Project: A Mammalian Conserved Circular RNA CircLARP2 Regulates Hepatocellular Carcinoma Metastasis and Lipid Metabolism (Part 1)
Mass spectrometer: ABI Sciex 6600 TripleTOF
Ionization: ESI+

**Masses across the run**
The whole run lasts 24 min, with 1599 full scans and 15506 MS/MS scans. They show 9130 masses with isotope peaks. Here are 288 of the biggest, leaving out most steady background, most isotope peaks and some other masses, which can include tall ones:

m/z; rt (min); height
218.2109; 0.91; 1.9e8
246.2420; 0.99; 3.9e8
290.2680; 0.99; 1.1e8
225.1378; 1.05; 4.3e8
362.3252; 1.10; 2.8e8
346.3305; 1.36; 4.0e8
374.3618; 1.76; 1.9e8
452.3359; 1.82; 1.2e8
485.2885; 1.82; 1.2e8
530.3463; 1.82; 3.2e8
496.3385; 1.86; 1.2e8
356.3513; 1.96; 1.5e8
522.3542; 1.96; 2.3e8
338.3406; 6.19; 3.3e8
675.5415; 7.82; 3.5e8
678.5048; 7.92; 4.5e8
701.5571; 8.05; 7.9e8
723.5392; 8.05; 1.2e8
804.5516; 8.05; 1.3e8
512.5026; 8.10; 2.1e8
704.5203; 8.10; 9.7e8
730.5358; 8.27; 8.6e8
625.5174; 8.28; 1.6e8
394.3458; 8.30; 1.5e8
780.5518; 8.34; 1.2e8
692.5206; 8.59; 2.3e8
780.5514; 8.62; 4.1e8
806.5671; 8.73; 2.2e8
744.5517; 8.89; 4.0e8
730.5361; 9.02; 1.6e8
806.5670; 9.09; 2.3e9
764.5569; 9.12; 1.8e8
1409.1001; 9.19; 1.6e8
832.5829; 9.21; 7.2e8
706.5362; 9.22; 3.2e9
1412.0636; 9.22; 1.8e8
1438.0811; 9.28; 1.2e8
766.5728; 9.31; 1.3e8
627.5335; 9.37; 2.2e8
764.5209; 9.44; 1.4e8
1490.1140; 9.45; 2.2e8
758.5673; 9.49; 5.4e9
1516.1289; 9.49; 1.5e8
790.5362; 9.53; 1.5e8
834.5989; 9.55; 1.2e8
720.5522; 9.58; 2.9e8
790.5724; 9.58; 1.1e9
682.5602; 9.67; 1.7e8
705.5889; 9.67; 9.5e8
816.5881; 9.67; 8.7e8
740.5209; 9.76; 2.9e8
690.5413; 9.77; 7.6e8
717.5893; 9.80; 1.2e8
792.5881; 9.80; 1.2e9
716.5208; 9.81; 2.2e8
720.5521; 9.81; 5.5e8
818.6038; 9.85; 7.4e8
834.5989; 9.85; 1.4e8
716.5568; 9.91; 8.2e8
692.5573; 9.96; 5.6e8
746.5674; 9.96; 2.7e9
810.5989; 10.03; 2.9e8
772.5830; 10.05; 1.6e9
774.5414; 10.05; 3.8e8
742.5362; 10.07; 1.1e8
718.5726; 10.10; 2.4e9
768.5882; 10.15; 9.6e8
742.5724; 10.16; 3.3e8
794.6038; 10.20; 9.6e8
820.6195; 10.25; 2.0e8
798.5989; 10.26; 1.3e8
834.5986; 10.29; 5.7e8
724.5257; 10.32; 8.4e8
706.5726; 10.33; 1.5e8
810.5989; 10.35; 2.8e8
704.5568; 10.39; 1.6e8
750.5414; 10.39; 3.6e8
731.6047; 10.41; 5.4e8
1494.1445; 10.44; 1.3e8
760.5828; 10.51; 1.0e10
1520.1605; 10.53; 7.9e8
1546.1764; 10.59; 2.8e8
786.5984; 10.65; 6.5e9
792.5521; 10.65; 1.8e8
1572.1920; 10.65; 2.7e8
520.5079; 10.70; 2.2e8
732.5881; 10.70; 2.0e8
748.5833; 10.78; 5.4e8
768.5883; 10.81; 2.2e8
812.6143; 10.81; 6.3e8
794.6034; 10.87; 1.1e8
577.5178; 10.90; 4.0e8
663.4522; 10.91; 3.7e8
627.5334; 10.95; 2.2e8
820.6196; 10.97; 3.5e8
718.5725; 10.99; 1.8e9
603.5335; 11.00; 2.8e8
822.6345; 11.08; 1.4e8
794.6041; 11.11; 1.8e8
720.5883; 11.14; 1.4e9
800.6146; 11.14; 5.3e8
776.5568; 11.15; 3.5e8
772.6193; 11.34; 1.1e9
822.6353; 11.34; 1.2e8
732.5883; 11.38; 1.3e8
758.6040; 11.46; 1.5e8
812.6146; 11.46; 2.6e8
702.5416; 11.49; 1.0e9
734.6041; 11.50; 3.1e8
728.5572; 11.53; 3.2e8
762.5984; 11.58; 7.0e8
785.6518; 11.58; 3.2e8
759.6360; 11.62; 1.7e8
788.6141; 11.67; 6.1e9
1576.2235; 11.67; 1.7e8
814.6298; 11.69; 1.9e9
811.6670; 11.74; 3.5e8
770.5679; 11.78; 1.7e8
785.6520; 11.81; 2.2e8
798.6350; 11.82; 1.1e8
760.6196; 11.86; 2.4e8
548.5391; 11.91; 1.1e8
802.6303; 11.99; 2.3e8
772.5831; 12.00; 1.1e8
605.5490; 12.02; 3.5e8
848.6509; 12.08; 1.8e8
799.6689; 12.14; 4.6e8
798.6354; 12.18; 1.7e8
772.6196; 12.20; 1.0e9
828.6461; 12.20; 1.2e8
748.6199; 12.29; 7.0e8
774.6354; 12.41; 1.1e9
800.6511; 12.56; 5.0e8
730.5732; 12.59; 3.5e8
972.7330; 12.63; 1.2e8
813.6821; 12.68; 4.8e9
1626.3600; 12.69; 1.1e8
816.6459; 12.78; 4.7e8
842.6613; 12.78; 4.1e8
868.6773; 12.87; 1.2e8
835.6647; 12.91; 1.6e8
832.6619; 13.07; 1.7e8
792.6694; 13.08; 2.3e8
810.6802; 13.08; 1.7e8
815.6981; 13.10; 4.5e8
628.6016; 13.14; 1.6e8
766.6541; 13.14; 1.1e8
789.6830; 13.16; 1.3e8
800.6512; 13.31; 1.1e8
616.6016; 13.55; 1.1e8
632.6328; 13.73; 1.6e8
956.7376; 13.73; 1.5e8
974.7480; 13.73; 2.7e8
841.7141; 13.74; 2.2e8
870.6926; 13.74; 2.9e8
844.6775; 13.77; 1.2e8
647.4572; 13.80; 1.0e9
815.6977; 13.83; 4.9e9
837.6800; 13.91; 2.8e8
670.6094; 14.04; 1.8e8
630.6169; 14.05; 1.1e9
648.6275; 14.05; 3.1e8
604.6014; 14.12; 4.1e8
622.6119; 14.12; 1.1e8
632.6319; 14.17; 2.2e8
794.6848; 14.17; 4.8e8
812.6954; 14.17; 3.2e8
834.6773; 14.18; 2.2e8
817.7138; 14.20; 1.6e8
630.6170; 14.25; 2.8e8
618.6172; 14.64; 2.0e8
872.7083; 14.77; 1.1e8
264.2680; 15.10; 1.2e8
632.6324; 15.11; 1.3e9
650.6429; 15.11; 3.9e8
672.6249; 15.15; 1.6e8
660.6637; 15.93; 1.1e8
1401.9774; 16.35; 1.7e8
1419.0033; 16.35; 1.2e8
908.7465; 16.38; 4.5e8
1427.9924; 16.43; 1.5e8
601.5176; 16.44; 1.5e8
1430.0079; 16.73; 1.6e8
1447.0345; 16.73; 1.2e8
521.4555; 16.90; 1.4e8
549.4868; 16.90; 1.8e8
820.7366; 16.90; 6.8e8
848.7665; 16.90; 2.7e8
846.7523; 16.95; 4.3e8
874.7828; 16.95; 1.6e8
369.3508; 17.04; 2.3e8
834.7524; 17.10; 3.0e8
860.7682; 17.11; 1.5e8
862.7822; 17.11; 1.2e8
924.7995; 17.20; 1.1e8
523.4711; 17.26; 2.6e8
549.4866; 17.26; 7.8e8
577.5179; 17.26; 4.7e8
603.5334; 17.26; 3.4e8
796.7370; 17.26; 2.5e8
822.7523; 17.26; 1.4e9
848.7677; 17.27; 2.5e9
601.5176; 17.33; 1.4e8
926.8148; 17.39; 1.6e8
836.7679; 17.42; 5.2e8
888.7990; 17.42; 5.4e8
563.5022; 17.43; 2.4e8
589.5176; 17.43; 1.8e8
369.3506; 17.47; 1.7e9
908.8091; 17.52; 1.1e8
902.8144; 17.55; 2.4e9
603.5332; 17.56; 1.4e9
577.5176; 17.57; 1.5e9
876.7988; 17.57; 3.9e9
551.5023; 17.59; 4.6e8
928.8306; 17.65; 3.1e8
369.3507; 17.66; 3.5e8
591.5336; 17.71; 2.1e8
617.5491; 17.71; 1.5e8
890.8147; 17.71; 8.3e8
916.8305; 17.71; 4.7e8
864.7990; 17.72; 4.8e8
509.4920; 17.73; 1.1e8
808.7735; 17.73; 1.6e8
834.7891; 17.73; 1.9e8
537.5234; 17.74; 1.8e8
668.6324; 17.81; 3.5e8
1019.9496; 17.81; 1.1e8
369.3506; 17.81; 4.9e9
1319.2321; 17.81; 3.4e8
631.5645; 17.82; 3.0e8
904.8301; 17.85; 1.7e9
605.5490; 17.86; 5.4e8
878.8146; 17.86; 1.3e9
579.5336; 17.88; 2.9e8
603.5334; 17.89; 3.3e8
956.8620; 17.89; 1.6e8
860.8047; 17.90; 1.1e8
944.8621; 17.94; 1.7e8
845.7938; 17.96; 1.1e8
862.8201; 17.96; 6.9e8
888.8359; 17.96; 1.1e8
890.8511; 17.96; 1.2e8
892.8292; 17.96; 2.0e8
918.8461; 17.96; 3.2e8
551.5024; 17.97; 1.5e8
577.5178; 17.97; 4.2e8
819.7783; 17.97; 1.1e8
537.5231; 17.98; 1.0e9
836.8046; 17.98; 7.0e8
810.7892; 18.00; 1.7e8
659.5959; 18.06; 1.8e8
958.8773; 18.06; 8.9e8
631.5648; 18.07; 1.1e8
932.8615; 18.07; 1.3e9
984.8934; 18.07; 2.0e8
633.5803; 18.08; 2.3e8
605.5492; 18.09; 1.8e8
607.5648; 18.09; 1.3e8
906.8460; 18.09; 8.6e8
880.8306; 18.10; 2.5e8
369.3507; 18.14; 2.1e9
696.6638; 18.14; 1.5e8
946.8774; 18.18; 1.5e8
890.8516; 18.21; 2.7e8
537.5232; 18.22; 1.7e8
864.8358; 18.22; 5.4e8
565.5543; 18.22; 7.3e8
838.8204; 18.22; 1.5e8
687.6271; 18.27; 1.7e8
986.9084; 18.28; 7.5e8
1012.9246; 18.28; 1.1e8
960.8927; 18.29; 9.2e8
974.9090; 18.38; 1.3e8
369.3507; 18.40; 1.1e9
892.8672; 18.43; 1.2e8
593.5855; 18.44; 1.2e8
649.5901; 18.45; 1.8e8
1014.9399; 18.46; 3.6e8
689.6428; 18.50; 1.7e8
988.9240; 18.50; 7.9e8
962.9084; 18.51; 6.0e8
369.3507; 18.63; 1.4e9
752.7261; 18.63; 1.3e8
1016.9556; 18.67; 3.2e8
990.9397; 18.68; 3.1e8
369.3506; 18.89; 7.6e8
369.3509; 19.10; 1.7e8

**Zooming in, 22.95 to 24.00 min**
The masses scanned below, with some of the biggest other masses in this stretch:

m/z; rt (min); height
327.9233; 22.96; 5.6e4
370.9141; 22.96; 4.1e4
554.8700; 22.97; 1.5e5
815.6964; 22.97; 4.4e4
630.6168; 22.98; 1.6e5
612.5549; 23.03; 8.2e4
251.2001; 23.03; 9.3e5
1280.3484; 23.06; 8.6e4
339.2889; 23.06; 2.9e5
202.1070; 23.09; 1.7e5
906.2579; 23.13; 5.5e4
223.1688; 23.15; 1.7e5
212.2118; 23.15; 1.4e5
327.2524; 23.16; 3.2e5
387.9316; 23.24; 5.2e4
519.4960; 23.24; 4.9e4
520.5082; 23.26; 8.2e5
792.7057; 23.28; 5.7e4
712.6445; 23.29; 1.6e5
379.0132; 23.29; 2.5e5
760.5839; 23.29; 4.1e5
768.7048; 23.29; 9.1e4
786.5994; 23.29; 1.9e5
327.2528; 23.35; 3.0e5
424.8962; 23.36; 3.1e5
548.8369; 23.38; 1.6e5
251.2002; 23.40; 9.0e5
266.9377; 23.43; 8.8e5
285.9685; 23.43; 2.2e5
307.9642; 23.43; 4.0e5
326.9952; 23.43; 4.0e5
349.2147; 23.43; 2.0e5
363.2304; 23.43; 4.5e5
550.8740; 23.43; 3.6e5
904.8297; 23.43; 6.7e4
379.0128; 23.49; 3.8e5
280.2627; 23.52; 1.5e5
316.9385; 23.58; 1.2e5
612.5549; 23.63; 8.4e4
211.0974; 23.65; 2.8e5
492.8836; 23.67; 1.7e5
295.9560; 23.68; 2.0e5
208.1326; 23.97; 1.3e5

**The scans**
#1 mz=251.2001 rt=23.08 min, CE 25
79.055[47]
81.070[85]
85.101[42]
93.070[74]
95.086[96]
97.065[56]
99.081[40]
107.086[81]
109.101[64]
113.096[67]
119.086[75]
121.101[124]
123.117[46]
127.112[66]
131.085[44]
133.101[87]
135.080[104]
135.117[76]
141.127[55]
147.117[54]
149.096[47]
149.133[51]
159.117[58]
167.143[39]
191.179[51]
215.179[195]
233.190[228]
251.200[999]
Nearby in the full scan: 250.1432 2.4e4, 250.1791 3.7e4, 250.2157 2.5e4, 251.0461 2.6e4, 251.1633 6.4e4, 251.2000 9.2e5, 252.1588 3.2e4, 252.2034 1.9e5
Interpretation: Ion formula C16H27O2+; adduct and structure open.
Peak assignments:
251.200 C16H27O2+ (precursor)
233.190 C16H25O+
215.179 C16H23+
191.179 C14H23+
167.143 C11H19O+
149.133 C11H17+
149.096 C10H13O+
147.117 C11H15+
141.127 C9H17O+
135.117 C10H15+
135.080 C9H11O+
133.101 C10H13+
131.085 C10H11+
127.112 C8H15O+
123.117 C9H15+
121.101 C9H13+
119.086 C9H11+
113.096 C7H13O+
109.101 C8H13+
107.086 C8H11+
99.081 C6H11O+
97.065 C6H9O+
95.086 C7H11+
93.070 C7H9+
85.101 C6H13+
81.070 C6H9+
79.055 C6H7+

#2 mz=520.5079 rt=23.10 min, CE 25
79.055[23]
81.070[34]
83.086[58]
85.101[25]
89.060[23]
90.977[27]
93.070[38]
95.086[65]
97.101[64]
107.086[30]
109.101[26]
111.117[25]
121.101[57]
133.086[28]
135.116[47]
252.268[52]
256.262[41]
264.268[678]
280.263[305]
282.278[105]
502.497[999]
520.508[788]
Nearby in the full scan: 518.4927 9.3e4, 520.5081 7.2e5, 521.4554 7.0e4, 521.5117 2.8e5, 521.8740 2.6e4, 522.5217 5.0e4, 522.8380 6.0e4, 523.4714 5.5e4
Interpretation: Cer 18:1;O2/16:0, C34H67NO3, [M+H-H2O]+; ceramide by its class-specific fragments.
Peak assignments:
520.508 C34H66NO2+ (precursor)
502.497 C34H64NO+
280.263 C18H34NO+
264.268 C18H34N+
135.116 C10H15+
121.101 C9H13+
97.101 C7H13+
95.086 C7H11+
83.086 C6H11+

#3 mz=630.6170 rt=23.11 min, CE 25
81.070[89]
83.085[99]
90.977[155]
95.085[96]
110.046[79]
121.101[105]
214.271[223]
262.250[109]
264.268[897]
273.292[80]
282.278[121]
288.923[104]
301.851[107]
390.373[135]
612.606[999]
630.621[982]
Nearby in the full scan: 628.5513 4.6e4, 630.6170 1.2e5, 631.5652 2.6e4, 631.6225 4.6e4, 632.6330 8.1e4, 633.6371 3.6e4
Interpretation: The fragments point to ceramide: Cer 18:1;O2/24:1, C42H81NO3, [M+H-H2O]+. Double-bond positions are not determined.
Peak assignments:
630.621 C42H80NO2+ (precursor)
612.606 C42H78NO+
390.373 C26H48NO+
264.268 C18H34N+
121.101 C9H13+
95.085 C7H11+
83.085 C6H11+
81.070 C6H9+

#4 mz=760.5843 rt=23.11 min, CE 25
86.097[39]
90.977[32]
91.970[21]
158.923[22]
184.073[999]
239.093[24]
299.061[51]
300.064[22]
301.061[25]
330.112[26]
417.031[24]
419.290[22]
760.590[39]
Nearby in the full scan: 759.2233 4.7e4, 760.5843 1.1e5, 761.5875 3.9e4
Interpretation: [M+H]+ of PC 34:1, C42H82NO8P (rule-based lipid annotation). Only the total of carbons and double bonds is known.
Peak assignments:
760.590 C42H83NO8P+ (precursor)
184.073 C5H15NO4P+

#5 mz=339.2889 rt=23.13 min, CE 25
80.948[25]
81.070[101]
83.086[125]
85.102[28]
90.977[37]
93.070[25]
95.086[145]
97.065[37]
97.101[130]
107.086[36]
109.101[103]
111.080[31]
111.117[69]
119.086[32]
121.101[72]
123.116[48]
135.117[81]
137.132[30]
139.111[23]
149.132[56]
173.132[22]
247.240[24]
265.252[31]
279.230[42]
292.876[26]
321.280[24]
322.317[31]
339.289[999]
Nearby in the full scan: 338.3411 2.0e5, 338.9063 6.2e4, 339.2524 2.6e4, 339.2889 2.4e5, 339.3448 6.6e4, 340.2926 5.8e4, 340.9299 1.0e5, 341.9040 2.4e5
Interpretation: Ion formula C21H39O3+; adduct and structure open. Likely class: Glycerolipids.
Peak assignments:
339.289 C21H39O3+ (precursor)
321.280 C21H37O2+
173.132 C13H17+
149.132 C11H17+
139.111 C9H15O+
137.132 C10H17+
135.117 C10H15+
123.116 C9H15+
121.101 C9H13+
119.086 C9H11+
111.117 C8H15+
111.080 C7H11O+
109.101 C8H13+
107.086 C8H11+
97.101 C7H13+
97.065 C6H9O+
95.086 C7H11+
93.070 C7H9+
85.102 C6H13+
83.086 C6H11+
81.070 C6H9+

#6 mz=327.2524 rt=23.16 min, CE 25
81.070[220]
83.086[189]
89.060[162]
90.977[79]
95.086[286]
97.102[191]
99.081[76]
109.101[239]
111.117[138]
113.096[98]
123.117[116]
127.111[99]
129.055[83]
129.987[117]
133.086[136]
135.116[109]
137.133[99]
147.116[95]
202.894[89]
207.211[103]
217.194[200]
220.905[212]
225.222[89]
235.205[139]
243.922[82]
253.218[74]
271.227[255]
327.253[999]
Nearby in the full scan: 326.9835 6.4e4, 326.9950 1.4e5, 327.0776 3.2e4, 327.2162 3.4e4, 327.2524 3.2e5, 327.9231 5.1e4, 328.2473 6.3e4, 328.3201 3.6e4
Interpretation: Ion formula C19H35O4+; adduct and structure open.
Peak assignments:
327.253 C19H35O4+ (precursor)
271.227 C16H31O3+
235.205 C16H27O+
225.222 C15H29O+
207.211 C15H27+
147.116 C11H15+
137.133 C10H17+
135.116 C10H15+
129.055 C6H9O3+
127.111 C8H15O+
123.117 C9H15+
113.096 C7H13O+
111.117 C8H15+
109.101 C8H13+
99.081 C6H11O+
97.102 C7H13+
95.086 C7H11+
83.086 C6H11+
81.070 C6H9+

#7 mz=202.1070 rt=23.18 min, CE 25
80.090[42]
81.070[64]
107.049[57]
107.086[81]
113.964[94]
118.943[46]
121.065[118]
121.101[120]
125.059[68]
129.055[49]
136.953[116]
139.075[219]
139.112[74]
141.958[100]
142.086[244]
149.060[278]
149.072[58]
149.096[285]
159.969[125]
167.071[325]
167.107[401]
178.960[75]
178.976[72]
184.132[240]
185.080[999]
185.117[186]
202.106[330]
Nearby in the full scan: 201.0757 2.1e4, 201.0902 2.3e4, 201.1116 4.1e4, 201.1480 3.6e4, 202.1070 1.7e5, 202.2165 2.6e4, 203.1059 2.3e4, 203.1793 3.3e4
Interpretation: Ion formula C9H16NO4+; adduct and structure open.
Peak assignments:
202.106 C9H16NO4+ (precursor)
185.080 C9H13O4+
167.071 C9H11O3+
149.060 C9H9O2+
139.075 C8H11O2+
129.055 C6H9O3+
125.059 C7H9O2+
121.065 C8H9O+
107.086 C8H11+
107.049 C7H7O+
81.070 C6H9+

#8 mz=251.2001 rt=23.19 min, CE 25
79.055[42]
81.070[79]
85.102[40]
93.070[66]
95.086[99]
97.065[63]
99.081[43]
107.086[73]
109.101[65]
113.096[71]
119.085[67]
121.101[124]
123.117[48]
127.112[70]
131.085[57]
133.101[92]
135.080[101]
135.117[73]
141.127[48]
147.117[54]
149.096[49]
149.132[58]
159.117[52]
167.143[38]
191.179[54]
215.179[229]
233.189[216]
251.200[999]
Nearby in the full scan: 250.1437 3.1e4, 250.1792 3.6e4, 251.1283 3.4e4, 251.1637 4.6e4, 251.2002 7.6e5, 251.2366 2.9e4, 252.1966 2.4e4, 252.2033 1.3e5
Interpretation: Ion formula C16H27O2+; adduct and structure open.
Peak assignments:
251.200 C16H27O2+ (precursor)
233.189 C16H25O+
215.179 C16H23+
191.179 C14H23+
167.143 C11H19O+
149.132 C11H17+
149.096 C10H13O+
147.117 C11H15+
141.127 C9H17O+
135.117 C10H15+
135.080 C9H11O+
133.101 C10H13+
131.085 C10H11+
127.112 C8H15O+
123.117 C9H15+
121.101 C9H13+
119.085 C9H11+
113.096 C7H13O+
109.101 C8H13+
107.086 C8H11+
99.081 C6H11O+
97.065 C6H9O+
95.086 C7H11+
93.070 C7H9+
85.102 C6H13+
81.070 C6H9+
79.055 C6H7+

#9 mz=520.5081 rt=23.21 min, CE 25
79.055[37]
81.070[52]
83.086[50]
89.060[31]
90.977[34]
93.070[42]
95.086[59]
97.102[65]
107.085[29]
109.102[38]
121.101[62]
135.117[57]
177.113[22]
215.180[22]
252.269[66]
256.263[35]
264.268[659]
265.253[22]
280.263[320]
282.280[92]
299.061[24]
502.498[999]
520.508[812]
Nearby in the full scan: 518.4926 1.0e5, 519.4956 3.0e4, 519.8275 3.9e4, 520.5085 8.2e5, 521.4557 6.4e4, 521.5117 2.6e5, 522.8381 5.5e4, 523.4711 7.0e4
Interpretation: Level 3: Cer 18:1;O2/16:0 | C34H67NO3 | [M+H-H2O]+.
Peak assignments:
520.508 C34H66NO2+ (precursor)
502.498 C34H64NO+
282.280 C18H36NO+
280.263 C18H34NO+
264.268 C18H34N+
252.269 C17H34N+
135.117 C10H15+
121.101 C9H13+
97.102 C7H13+
95.086 C7H11+
93.070 C7H9+
83.086 C6H11+
81.070 C6H9+

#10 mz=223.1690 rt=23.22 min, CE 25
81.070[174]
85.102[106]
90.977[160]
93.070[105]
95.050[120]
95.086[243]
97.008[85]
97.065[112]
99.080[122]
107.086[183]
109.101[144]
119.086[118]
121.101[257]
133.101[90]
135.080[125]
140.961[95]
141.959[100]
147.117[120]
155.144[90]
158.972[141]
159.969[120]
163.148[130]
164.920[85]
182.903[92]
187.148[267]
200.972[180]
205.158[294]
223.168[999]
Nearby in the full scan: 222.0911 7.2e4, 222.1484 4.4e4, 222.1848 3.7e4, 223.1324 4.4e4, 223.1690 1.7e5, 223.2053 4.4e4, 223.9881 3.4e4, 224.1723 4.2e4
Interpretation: Ion formula C14H23O2+; adduct and structure open.
Peak assignments:
223.168 C14H23O2+ (precursor)
205.158 C14H21O+
187.148 C14H19+
163.148 C12H19+
155.144 C10H19O+
147.117 C11H15+
135.080 C9H11O+
133.101 C10H13+
121.101 C9H13+
119.086 C9H11+
109.101 C8H13+
107.086 C8H11+
99.080 C6H11O+
97.065 C6H9O+
95.086 C7H11+
95.050 C6H7O+
93.070 C7H9+
85.102 C6H13+
81.070 C6H9+

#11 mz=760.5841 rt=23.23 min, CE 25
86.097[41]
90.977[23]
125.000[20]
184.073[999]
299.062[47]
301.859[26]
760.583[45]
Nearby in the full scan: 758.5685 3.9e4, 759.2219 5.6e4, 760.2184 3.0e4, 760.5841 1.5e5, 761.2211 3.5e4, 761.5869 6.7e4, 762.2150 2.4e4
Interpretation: Level 3: PC 34:1 | C42H82NO8P | [M+H]+. Only the total of carbons and double bonds is known.
Peak assignments:
760.583 C42H83NO8P+ (precursor)
184.073 C5H15NO4P+
86.097 C5H12N+

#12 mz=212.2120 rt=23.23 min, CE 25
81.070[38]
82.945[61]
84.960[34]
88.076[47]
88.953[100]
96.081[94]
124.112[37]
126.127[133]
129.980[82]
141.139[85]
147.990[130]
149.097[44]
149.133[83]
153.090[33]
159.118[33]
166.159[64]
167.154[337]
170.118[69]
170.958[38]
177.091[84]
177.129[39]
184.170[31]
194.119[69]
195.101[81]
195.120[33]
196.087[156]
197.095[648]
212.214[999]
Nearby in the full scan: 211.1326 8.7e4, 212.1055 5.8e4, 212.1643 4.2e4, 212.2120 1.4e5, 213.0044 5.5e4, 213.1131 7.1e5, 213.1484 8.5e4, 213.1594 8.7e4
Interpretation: Best ion formula, uncertain: C12H26N3+. The call may need more than this one scan. The spectrum may be mixed.

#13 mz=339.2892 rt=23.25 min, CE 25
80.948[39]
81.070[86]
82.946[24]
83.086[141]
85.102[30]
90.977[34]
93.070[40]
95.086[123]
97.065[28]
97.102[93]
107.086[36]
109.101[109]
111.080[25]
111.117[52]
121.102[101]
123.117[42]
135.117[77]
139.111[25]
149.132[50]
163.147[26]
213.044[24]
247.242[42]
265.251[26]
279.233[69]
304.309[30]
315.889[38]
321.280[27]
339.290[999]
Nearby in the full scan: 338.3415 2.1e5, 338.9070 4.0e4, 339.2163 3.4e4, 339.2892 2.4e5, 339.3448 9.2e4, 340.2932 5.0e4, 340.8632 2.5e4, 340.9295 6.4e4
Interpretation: Ion formula C21H39O3+; adduct and structure open.
Peak assignments:
339.290 C21H39O3+ (precursor)
321.280 C21H37O2+
279.233 C18H31O2+
247.242 C18H31+
163.147 C12H19+
149.132 C11H17+
139.111 C9H15O+
135.117 C10H15+
123.117 C9H15+
121.102 C9H13+
111.117 C8H15+
111.080 C7H11O+
109.101 C8H13+
107.086 C8H11+
97.102 C7H13+
97.065 C6H9O+
95.086 C7H11+
93.070 C7H9+
85.102 C6H13+
83.086 C6H11+
81.070 C6H9+

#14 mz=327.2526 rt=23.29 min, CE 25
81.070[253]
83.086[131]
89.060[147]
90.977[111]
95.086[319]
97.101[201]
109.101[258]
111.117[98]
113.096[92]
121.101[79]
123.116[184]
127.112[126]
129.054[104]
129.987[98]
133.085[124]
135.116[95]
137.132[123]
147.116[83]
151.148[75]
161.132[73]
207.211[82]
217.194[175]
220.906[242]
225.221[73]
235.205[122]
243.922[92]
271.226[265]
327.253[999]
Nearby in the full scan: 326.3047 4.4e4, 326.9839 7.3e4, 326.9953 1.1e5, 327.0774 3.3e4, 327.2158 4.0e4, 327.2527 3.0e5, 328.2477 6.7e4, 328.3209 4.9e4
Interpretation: Ion formula C19H35O4+; adduct and structure open.
Peak assignments:
327.253 C19H35O4+ (precursor)
271.226 C16H31O3+
225.221 C15H29O+
217.194 C16H25+
207.211 C15H27+
161.132 C12H17+
151.148 C11H19+
147.116 C11H15+
137.132 C10H17+
135.116 C10H15+
129.054 C6H9O3+
127.112 C8H15O+
123.116 C9H15+
121.101 C9H13+
113.096 C7H13O+
111.117 C8H15+
109.101 C8H13+
97.101 C7H13+
95.086 C7H11+
83.086 C6H11+
81.070 C6H9+

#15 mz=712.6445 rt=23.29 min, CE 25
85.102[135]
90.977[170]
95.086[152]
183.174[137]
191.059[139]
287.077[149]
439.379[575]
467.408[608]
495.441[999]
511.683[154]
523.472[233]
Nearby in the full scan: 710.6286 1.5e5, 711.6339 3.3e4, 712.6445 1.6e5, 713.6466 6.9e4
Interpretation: triacylglycerol; TG 40:0; C43H82O6; [M+NH4]+.
Peak assignments:
523.472 C33H63O4+
495.441 C31H59O4+
439.379 C27H51O4+
183.174 C12H23O+
95.086 C7H11+
85.102 C6H13+

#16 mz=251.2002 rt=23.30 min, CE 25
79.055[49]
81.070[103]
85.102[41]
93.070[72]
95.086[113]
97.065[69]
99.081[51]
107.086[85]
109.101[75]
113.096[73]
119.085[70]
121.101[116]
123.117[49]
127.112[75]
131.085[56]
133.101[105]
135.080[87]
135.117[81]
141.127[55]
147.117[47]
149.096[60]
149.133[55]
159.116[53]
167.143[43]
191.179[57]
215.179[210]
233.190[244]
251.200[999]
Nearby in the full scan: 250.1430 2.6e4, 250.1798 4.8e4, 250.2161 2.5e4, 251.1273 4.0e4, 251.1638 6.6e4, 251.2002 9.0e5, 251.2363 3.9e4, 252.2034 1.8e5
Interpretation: Ion formula C16H27O2+; adduct and structure open.
Peak assignments:
251.200 C16H27O2+ (precursor)
233.190 C16H25O+
215.179 C16H23+
191.179 C14H23+
167.143 C11H19O+
149.133 C11H17+
149.096 C10H13O+
147.117 C11H15+
141.127 C9H17O+
135.117 C10H15+
135.080 C9H11O+
133.101 C10H13+
131.085 C10H11+
127.112 C8H15O+
123.117 C9H15+
121.101 C9H13+
119.085 C9H11+
113.096 C7H13O+
109.101 C8H13+
107.086 C8H11+
99.081 C6H11O+
97.065 C6H9O+
95.086 C7H11+
93.070 C7H9+
85.102 C6H13+
81.070 C6H9+
79.055 C6H7+

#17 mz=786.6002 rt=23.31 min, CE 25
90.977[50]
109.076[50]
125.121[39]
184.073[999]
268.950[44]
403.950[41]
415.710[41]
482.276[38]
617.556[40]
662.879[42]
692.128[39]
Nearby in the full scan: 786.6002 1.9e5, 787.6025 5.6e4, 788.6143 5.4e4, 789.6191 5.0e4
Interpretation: Fragments are those of a phosphatidylcholine. Mass fits PC 36:2, C44H84NO8P, as [M+H]+.
Peak assignments:
184.073 C5H15NO4P+

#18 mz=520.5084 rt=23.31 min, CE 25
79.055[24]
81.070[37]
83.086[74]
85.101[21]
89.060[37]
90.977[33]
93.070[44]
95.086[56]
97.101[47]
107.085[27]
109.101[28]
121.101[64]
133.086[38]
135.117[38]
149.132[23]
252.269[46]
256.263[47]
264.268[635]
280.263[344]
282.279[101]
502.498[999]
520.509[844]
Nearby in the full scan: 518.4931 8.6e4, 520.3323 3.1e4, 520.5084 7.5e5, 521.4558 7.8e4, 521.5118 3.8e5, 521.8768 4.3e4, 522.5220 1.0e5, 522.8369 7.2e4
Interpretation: ceramide; Cer 18:1;O2/16:0; C34H67NO3; [M+H-H2O]+. Double-bond positions are not determined.
Peak assignments:
520.509 C34H66NO2+ (precursor)
502.498 C34H64NO+
282.279 C18H36NO+
280.263 C18H34NO+
264.268 C18H34N+
256.263 C16H34NO+
252.269 C17H34N+
121.101 C9H13+
97.101 C7H13+
95.086 C7H11+
93.070 C7H9+
83.086 C6H11+

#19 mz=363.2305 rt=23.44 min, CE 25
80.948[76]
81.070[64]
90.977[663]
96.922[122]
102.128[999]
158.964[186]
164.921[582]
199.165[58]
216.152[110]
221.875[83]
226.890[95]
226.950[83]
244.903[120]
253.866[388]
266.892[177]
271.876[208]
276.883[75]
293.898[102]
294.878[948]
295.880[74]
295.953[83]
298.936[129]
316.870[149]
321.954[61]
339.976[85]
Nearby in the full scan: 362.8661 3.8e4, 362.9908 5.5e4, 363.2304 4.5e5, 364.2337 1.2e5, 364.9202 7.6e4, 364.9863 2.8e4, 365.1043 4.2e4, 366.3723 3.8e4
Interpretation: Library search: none. Formula: undetermined. Low-mass fragments fit 102.128 C6H16N+, 81.070 C6H9+.

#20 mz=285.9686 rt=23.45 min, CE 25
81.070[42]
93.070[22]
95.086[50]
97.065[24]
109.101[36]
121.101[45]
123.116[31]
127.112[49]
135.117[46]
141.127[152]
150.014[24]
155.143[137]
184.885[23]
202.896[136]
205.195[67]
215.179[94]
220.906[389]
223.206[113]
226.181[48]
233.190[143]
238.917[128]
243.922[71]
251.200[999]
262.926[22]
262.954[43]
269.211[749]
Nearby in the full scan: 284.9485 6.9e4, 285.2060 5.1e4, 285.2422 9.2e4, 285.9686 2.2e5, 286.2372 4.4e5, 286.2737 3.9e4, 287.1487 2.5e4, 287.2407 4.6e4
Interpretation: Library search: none. Formula: undetermined. The spectrum may be mixed.

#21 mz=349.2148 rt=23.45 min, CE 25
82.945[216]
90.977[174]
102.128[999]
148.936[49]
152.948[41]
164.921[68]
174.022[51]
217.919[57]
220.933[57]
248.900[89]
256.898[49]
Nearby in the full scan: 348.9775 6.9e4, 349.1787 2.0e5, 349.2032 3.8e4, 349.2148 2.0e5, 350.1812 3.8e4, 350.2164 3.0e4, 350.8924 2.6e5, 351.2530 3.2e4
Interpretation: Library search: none. Candidate ion formulas, none certain: C16H33N2O4S+ 0.09. Low-mass fragments fit 102.128 C6H16N+. The spectrum may be mixed.

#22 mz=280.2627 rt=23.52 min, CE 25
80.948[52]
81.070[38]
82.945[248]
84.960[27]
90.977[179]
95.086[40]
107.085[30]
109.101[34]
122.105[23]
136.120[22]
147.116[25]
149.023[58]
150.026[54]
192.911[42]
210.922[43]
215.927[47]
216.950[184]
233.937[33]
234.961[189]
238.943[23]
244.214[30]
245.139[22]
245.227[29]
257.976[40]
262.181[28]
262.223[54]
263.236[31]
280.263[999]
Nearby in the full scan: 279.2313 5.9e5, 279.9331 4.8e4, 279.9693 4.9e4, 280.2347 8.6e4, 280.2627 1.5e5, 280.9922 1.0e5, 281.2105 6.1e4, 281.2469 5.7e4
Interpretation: Ion formula C18H34NO+; adduct and structure open. Another ion of the same compound would help confirm this. The spectrum may be mixed.

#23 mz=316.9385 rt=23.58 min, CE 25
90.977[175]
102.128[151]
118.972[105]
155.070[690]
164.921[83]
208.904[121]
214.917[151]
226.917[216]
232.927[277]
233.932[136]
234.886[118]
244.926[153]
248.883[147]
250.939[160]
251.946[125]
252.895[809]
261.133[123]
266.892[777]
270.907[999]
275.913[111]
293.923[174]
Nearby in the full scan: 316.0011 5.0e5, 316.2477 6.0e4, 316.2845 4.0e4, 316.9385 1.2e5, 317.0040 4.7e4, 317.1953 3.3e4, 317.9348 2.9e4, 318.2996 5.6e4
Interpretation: Reads as inorganic or metal-containing ion.

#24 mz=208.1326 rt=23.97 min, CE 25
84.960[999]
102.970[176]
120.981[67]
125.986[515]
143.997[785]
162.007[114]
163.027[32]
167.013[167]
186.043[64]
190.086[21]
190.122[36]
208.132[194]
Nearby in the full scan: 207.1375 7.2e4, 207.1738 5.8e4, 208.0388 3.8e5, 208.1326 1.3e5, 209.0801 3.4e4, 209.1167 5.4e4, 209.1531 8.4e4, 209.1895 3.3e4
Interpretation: Best ion formula, uncertain: C12H18NO2+. The call may need more than this one scan. Some main peaks are unassigned, so the spectrum may be mixed. The spectrum may be mixed.

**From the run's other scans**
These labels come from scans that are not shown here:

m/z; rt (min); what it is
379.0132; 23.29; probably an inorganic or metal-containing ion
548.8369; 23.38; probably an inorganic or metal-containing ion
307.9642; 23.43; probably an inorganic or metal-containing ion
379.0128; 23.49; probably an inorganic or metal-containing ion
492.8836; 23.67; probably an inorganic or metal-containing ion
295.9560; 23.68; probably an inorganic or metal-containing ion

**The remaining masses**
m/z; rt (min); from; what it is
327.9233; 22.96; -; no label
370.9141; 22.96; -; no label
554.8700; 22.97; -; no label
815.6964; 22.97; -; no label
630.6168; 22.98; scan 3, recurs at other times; Cer 18:1;O2/24:1, C42H81NO3 [M+H-H2O]+ (perhaps background, or a peak's tail)
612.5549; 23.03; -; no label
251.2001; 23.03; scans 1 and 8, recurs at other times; C16H27O2+ (perhaps background, or a peak's tail)
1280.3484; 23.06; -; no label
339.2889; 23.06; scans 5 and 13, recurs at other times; C21H39O3+ (perhaps background, or a peak's tail)
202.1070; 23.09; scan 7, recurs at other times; C9H16NO4+ (perhaps background, or a peak's tail)
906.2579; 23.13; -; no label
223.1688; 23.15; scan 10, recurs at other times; C14H23O2+ (perhaps background, or a peak's tail)
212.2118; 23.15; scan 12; tentatively C12H26N3+ (the spectrum may be mixed)
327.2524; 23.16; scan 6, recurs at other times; C19H35O4+ (perhaps background, or a peak's tail)
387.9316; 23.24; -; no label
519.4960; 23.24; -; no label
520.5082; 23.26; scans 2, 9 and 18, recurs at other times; Cer 18:1;O2/16:0, C34H67NO3 [M+H-H2O]+ (perhaps background, or a peak's tail)
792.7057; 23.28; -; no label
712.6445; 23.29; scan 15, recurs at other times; TG 40:0, C43H82O6 [M+NH4]+ (perhaps background, or a peak's tail)
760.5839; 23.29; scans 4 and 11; PC 34:1, C42H82NO8P [M+H]+
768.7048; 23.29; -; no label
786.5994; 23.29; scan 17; PC 36:2, C44H84NO8P [M+H]+
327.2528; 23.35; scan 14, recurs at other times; C19H35O4+ (perhaps background, or a peak's tail)
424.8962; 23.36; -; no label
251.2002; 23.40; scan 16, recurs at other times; C16H27O2+ (perhaps background, or a peak's tail)
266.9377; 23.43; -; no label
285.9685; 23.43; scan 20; no label
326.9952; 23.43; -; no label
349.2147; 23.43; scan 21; no label
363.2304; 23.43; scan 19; no label
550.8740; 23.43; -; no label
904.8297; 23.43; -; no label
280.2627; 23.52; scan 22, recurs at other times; probably C18H34NO+ (the spectrum may be mixed) (perhaps background, or a peak's tail)
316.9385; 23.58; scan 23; probably an inorganic or metal-containing ion
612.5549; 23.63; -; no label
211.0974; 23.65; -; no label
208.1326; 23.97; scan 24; tentatively C12H18NO2+ (the spectrum may be mixed)